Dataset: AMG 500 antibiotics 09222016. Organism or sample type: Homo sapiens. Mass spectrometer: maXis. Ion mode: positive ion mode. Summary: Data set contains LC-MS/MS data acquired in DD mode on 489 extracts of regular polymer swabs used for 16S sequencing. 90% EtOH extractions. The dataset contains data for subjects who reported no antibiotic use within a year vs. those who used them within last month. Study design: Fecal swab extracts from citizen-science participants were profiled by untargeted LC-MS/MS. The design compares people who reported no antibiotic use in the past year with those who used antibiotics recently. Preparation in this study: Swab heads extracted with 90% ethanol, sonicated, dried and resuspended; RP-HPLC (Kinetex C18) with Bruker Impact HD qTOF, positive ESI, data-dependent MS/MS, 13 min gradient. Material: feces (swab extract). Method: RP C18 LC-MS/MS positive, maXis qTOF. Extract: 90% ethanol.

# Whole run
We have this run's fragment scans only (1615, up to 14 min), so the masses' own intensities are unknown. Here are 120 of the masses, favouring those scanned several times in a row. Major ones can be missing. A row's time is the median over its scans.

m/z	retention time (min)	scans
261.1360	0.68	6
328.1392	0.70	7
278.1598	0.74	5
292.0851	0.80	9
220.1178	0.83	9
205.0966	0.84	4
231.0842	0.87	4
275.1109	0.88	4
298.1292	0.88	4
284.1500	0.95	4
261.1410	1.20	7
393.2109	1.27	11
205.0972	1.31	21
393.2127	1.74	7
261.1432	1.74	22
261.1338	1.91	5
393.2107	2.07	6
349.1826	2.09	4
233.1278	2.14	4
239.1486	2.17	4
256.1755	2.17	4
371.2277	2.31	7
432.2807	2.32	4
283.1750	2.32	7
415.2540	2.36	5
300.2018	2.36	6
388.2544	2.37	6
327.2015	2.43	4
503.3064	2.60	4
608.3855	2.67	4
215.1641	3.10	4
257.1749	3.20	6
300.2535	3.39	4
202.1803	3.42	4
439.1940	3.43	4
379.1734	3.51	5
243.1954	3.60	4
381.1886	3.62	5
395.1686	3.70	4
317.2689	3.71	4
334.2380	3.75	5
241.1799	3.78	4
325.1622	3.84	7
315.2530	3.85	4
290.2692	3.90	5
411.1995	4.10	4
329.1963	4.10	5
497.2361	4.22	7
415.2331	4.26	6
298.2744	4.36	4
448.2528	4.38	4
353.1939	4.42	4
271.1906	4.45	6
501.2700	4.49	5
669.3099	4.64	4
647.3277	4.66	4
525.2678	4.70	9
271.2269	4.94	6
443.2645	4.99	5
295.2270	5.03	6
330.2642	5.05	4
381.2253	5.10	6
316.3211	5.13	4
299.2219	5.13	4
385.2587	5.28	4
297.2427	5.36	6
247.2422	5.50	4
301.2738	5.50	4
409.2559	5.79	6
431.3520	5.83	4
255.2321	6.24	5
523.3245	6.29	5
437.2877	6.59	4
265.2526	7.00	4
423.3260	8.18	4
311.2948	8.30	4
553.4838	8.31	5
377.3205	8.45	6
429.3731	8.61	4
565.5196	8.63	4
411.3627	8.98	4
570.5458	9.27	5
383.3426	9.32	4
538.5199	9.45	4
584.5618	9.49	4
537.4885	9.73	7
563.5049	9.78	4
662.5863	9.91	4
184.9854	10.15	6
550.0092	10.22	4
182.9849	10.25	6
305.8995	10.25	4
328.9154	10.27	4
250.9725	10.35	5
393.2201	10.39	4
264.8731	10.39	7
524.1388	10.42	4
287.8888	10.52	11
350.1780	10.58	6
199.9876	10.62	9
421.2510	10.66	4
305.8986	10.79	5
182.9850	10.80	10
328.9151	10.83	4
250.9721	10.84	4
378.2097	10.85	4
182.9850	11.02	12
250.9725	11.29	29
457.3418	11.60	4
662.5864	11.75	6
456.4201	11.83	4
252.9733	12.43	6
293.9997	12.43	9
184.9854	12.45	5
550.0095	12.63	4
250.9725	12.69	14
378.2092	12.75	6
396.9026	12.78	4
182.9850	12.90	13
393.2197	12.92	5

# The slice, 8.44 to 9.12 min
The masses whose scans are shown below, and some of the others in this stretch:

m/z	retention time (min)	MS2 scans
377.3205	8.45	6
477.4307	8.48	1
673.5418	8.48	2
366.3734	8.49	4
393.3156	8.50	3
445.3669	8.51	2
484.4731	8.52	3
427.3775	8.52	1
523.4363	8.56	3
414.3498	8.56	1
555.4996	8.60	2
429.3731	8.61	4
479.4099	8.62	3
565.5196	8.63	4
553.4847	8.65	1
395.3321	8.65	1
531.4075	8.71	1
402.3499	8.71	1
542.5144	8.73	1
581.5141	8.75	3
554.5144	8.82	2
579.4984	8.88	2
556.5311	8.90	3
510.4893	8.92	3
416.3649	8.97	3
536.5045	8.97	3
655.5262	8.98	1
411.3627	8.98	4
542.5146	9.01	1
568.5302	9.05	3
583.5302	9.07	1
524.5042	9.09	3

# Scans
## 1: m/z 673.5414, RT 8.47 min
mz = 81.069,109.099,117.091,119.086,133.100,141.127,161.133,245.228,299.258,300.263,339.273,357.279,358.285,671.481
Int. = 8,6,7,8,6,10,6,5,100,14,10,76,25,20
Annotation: Best ion formula, uncertain: C42H73O6+. A better scan would help confirm this.
Peak formulas, by exact mass: 81.069 C6H9+; 117.091 C6H13O2+; 119.086 C9H11+; 141.127 C9H17O+; 299.258 C18H35O3+; 357.279 C24H37O2+

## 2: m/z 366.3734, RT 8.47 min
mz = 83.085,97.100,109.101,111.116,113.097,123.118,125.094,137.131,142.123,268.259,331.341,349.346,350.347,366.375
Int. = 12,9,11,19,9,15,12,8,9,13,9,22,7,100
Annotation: Precursor loses NH3 to 349.346. Fragments with one fitting formula: 109.101 C8H13+, 83.085 C6H11+. No confident formula. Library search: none.

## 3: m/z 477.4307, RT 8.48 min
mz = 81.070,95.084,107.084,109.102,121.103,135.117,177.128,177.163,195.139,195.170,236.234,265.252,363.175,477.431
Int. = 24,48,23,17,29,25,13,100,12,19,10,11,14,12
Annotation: Ion formula C31H57O3+; adduct and structure open.
Peak formulas, by exact mass: 81.070 C6H9+; 95.084 C7H11+; 109.102 C8H13+; 177.163 C13H21+; 265.252 C18H33O+; 477.431 precursor

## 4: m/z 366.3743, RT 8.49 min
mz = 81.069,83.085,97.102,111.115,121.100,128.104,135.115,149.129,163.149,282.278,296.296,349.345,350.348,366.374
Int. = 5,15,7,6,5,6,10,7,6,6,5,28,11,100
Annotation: Ion formula C24H48NO+; adduct and structure open. A better scan would help confirm this.

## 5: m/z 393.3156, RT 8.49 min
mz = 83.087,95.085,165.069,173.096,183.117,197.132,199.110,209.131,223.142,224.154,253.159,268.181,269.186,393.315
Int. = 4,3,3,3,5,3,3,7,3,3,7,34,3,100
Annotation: Likely formula C28H40O ([M+H]+, ion C28H41O+).
Possible structures for C28H40O [M+H]+ (probability): 41% Ergosta-4,6,8(14),22-tetraen-3-one, CC(C)C(C)C=CC(C)C1CCC2=C3C=CC4=CC(=O)CCC4(C)C3CCC21C; 59% not listed
Peak formulas, by exact mass: 95.085 C7H11+; 165.069 C13H9+; 173.096 C12H13O+; 183.117 C14H15+; 197.132 C15H17+; 199.110 C14H15O+; 253.159 C18H21O+; 268.181 C19H24O+•; 393.315 precursor

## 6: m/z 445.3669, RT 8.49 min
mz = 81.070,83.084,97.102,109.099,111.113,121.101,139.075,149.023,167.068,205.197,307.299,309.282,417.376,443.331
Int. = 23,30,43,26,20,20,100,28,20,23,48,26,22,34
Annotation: Fragments with one fitting formula: 139.075 C8H11O2+, 121.101 C9H13+, 81.070 C6H9+. No confident formula. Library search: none.

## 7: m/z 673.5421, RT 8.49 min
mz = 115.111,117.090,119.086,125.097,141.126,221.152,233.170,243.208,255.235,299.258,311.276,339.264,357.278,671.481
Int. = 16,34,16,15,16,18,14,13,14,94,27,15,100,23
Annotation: Best ion formula, uncertain: C42H73O6+. A better scan would help confirm this.

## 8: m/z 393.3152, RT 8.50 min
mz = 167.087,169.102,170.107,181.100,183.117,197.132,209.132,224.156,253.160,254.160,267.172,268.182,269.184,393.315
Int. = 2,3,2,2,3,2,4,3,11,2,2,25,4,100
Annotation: Best ion formula, uncertain: C28H41O+. A better scan would help confirm this.

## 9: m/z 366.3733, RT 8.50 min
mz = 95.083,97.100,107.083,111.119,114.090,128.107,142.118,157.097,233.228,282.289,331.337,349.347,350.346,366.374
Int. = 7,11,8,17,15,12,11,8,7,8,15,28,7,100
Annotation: Fragments with one fitting formula: 128.107 C7H14NO+. No confident formula. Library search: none.

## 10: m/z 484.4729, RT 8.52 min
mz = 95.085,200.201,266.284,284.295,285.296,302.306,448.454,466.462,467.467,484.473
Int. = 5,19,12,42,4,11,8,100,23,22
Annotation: Likely formula C30H61NO3 ([M+H]+, ion C30H62NO3+). Likely class: Sphingolipids.
Peak formulas, by exact mass: 95.085 C7H11+; 200.201 C12H26NO+; 466.462 C30H60NO2+; 484.473 precursor

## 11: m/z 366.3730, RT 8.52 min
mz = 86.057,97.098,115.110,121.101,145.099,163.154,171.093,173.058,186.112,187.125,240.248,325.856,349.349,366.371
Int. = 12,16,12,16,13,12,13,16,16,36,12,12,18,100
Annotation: Best ion formula, uncertain: C24H48NO+.

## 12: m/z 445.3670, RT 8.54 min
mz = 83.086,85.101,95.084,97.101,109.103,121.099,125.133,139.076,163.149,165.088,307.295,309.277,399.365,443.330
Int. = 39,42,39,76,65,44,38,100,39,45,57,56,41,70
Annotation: Best ion formula, uncertain: C29H49O3+.

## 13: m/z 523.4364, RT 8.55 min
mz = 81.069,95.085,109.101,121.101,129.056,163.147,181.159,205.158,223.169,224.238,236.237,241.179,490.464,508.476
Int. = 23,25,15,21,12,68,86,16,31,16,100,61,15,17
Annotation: Likely formula C32H58O5 ([M+H]+, ion C32H59O5+).
Peak formulas, by exact mass: 81.069 C6H9+; 95.085 C7H11+; 109.101 C8H13+; 121.101 C9H13+; 163.147 C12H19+; 181.159 C12H21O+; 205.158 C14H21O+; 223.169 C14H23O2+; 241.179 C14H25O3+

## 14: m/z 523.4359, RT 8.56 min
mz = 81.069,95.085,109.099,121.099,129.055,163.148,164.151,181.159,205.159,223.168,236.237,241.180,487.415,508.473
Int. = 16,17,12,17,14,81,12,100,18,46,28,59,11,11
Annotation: Likely formula C32H58O5 ([M+H]+, ion C32H59O5+).
Peak formulas, by exact mass: 81.069 C6H9+; 95.085 C7H11+; 129.055 C6H9O3+; 163.148 C12H19+; 181.159 C12H21O+; 205.159 C14H21O+; 223.168 C14H23O2+; 241.180 C14H25O3+

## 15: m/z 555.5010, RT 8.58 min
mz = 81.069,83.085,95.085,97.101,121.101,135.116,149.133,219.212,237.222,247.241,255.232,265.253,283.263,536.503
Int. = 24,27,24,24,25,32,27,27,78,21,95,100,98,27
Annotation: Ion formula C34H67O5+; adduct and structure open.

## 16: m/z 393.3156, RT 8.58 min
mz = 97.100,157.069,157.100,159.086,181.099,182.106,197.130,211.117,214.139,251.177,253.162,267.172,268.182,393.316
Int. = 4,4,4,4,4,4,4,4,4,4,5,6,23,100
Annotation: Fragments with one fitting formula: 97.100 C7H13+. No confident formula. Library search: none.

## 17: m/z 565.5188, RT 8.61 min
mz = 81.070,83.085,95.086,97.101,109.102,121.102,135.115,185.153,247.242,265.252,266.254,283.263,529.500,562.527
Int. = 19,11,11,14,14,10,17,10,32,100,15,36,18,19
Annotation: Ion formula C36H69O4+; adduct and structure open. Likely class: Fatty Acyls.
Peak formulas, by exact mass: 81.070 C6H9+; 83.085 C6H11+; 95.086 C7H11+; 97.101 C7H13+; 121.102 C9H13+; 185.153 C11H21O2+; 247.242 C18H31+; 265.252 C18H33O+

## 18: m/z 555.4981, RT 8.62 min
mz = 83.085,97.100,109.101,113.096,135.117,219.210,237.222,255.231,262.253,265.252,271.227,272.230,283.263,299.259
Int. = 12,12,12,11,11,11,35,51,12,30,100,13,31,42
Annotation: Likely formula C34H66O5 ([M+H]+, ion C34H67O5+).
Peak formulas, by exact mass: 83.085 C6H11+; 97.100 C7H13+; 109.101 C8H13+; 113.096 C7H13O+; 135.117 C10H15+; 219.210 C16H27+; 255.231 C16H31O2+; 265.252 C18H33O+; 271.227 C16H31O3+; 283.263 C18H35O2+

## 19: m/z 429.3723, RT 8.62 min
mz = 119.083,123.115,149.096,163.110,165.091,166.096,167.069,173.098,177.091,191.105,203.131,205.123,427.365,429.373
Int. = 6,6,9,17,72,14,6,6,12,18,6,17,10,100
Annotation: Ion formula C29H49O2+; adduct and structure open. Likely class: Prenol lipids.
Possible structures for C29H48O2 [M+H]+ (probability): 26% Cc1c(C)c2c(c(C)c1O)CCC(C)(C=CCC(C)CCCC(C)CCCC(C)C)O2; 74% not listed
Peak formulas, by exact mass: 149.096 C10H13O+; 163.110 C11H15O+; 165.091 C10H13O2+; 177.091 C11H13O2+; 191.105 C12H15O2+; 205.123 C13H17O2+; 429.373 precursor

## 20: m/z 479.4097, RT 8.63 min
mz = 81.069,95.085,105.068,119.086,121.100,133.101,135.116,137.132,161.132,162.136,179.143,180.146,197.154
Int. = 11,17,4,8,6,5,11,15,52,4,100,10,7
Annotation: Ion formula C30H55O4+; adduct and structure open.
Peak formulas, by exact mass: 81.069 C6H9+; 95.085 C7H11+; 119.086 C9H11+; 121.100 C9H13+; 133.101 C10H13+; 135.116 C10H15+; 137.132 C10H17+; 161.132 C12H17+; 179.143 C12H19O+

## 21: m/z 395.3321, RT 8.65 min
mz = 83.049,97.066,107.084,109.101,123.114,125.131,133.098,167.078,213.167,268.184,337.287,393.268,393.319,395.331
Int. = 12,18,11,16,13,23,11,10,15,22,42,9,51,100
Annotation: Ion formula C28H43O+; adduct and structure open. A better scan would help confirm this.

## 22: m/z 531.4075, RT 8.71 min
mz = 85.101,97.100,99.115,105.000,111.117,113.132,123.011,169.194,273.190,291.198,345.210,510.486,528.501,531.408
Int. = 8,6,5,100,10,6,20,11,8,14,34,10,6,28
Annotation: Likely formula C30H58O5S ([M+H]+, ion C30H59O5S+). Likely class: Carboxylic acids and derivatives.
Possible structures for C30H58O5S [M+H]+ (probability): 21% Didodecyl 3,3'-sulphinylbispropionate, CCCCCCCCCCCCOC(=O)CC[S+]([O-])CCC(=O)OCCCCCCCCCCCC; 12% CCCCCCCCCCCCOC(=O)CCSCCC(=O)OCCCCCCC(O)CCCCC; 67% not listed
Peak formulas, by exact mass: 85.101 C6H13+; 97.100 C7H13+; 105.000 C3H5O2S+; 111.117 C8H15+; 113.132 C8H17+; 123.011 C3H7O3S+; 169.194 C12H25+; 291.198 C15H31O3S+; 531.408 precursor

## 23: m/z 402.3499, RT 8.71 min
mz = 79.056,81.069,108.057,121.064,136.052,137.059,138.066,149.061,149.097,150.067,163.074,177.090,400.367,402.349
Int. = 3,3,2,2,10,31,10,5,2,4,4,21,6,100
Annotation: Fragments with one fitting formula: 137.059 C8H9O2+, 121.064 C8H9O+, 81.069 C6H9+. No confident formula. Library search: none.

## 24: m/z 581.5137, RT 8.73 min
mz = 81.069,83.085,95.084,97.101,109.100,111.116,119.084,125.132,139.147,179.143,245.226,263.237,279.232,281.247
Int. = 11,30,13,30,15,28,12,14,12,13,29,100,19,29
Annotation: Best ion formula, uncertain: C36H69O5+.
Possible structures for C36H68O5 [M+H]+ (probability): 16% 12-(12-hydroxyoctadecanoyloxy)octadec-9-enoic acid, CCCCCCC(O)CCCCCCCCCCC(=O)OC(CC=CCCCCCCCC(=O)O)CCCCCC; 7% [(Z,12R)-12-hydroxyoctadec-9-enoyl] 12-hydroxyoctadecanoate, CCCCCCC(O)CC=CCCCCCCCC(=O)OC(=O)CCCCCCCCCCC(O)CCCCCC; 77% not listed
Peak formulas, by exact mass: 81.069 C6H9+; 83.085 C6H11+; 95.084 C7H11+; 97.101 C7H13+; 109.100 C8H13+; 111.116 C8H15+; 125.132 C9H17+; 139.147 C10H19+; 179.143 C12H19O+; 245.226 C18H29+; 263.237 C18H31O+; 279.232 C18H31O2+; 281.247 C18H33O2+

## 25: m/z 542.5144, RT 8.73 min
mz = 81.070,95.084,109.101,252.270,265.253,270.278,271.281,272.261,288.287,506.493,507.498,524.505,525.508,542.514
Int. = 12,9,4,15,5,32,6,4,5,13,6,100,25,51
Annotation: Ion formula C33H68NO4+; adduct and structure open. A better scan would help confirm this.

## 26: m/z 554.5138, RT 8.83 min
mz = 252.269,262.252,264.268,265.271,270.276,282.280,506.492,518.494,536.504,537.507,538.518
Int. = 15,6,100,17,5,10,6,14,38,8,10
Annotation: Likely formula C34H67NO4 ([M+H]+, ion C34H68NO4+).

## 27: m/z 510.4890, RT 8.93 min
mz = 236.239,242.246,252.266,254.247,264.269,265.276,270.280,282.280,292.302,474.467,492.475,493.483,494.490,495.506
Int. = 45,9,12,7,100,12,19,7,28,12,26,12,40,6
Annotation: Ion formula C32H64NO3+; adduct and structure open.

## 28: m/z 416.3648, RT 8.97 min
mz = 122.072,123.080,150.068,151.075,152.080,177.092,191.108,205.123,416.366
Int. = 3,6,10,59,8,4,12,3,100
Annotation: Fragments with one fitting formula: 151.075 C9H11O2+, 123.080 C8H11O+. No confident formula. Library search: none.

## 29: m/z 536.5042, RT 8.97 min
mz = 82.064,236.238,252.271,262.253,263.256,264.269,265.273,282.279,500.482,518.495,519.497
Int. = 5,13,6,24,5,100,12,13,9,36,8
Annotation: The fragments point to ceramide: Cer 18:1;O2/16:1, C34H65NO3, [M+H]+.
Peak formulas, by exact mass: 82.064 C5H8N+; 282.279 C18H36NO+; 500.482 C34H62NO+

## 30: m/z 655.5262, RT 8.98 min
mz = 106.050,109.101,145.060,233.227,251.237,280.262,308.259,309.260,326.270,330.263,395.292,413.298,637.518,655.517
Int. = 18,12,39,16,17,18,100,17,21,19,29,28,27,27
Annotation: Likely formula C37H70N2O7 ([M+H]+, ion C37H71N2O7+).

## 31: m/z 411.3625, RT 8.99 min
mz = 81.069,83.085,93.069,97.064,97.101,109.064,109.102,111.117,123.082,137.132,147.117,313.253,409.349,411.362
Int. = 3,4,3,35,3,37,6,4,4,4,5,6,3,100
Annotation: Likely formula C29H46O ([M+H]+, ion C29H47O+). Likely class: Steroids and steroid derivatives.
Possible structures for C29H46O [M+H]+ (probability): 21% Stigmasta-4,22-dien-3-one, CCC(C=CC(C)C1CCC2C3CCC4=CC(=O)CCC4(C)C3CCC12C)C(C)C; 3% C=C(CCC(C)C1CCC2C3CCC4=CC(=O)CCC4(C)C3CCC12C)C(C)CC; 76% not listed
Peak formulas, by exact mass: 81.069 C6H9+; 83.085 C6H11+; 93.069 C7H9+; 97.064 C6H9O+; 97.101 C7H13+; 109.064 C7H9O+; 111.117 C8H15+; 137.132 C10H17+; 147.117 C11H15+; 411.362 precursor

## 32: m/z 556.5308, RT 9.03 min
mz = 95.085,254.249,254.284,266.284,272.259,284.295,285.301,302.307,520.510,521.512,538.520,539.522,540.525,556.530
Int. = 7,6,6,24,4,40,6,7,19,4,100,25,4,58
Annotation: Ion formula C34H70NO4+; adduct and structure open.

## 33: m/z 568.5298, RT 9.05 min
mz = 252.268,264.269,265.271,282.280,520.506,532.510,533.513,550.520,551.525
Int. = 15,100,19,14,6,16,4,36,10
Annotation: Ion formula C35H70NO4+; adduct and structure open.

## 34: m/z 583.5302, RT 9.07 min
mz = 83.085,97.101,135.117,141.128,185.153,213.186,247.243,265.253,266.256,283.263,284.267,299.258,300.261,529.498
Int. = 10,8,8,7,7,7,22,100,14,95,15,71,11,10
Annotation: Likely formula C36H70O5 ([M+H]+, ion C36H71O5+).

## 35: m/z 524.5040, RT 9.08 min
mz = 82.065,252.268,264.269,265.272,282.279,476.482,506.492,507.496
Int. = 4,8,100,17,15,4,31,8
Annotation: Cer 18:1;O2/15:0, C33H65NO3, [M+H]+; ceramide by its class-specific fragments.
Peak formulas, by exact mass: 82.065 C5H8N+; 252.268 C17H34N+; 264.269 C18H34N+; 282.279 C18H36NO+; 476.482 C32H62NO+; 506.492 C33H64NO2+

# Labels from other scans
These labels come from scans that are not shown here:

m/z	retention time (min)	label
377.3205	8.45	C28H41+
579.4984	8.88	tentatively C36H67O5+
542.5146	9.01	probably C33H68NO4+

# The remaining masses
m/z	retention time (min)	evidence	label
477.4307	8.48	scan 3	C31H57O3+
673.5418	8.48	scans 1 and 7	tentatively C42H73O6+
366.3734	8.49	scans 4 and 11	probably C24H48NO+
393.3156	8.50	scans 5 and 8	probably C28H40O [M+H]+
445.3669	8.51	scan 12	tentatively C29H49O3+
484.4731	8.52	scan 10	probably C30H61NO3 [M+H]+
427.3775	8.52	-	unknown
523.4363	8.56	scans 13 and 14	probably C32H58O5 [M+H]+
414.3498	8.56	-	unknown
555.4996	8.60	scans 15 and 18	probably C34H66O5 [M+H]+
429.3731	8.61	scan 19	C29H49O2+
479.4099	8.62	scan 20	C30H55O4+
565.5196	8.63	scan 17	C36H69O4+
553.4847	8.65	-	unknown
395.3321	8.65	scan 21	probably C28H43O+
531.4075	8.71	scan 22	probably C30H58O5S [M+H]+
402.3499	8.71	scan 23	unknown
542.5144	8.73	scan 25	probably C33H68NO4+
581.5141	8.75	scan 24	tentatively C36H69O5+
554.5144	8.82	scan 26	probably C34H67NO4 [M+H]+
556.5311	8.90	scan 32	probably C34H70NO4+
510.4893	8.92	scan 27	probably C32H64NO3+
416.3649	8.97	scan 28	unknown
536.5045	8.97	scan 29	Cer 18:1;O2/16:1, C34H65NO3 [M+H]+
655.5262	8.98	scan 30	probably C37H70N2O7 [M+H]+
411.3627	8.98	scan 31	probably C29H46O [M+H]+
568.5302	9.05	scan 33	probably C35H70NO4+
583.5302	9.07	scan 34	probably C36H70O5 [M+H]+
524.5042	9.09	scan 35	Cer 18:1;O2/15:0, C33H65NO3 [M+H]+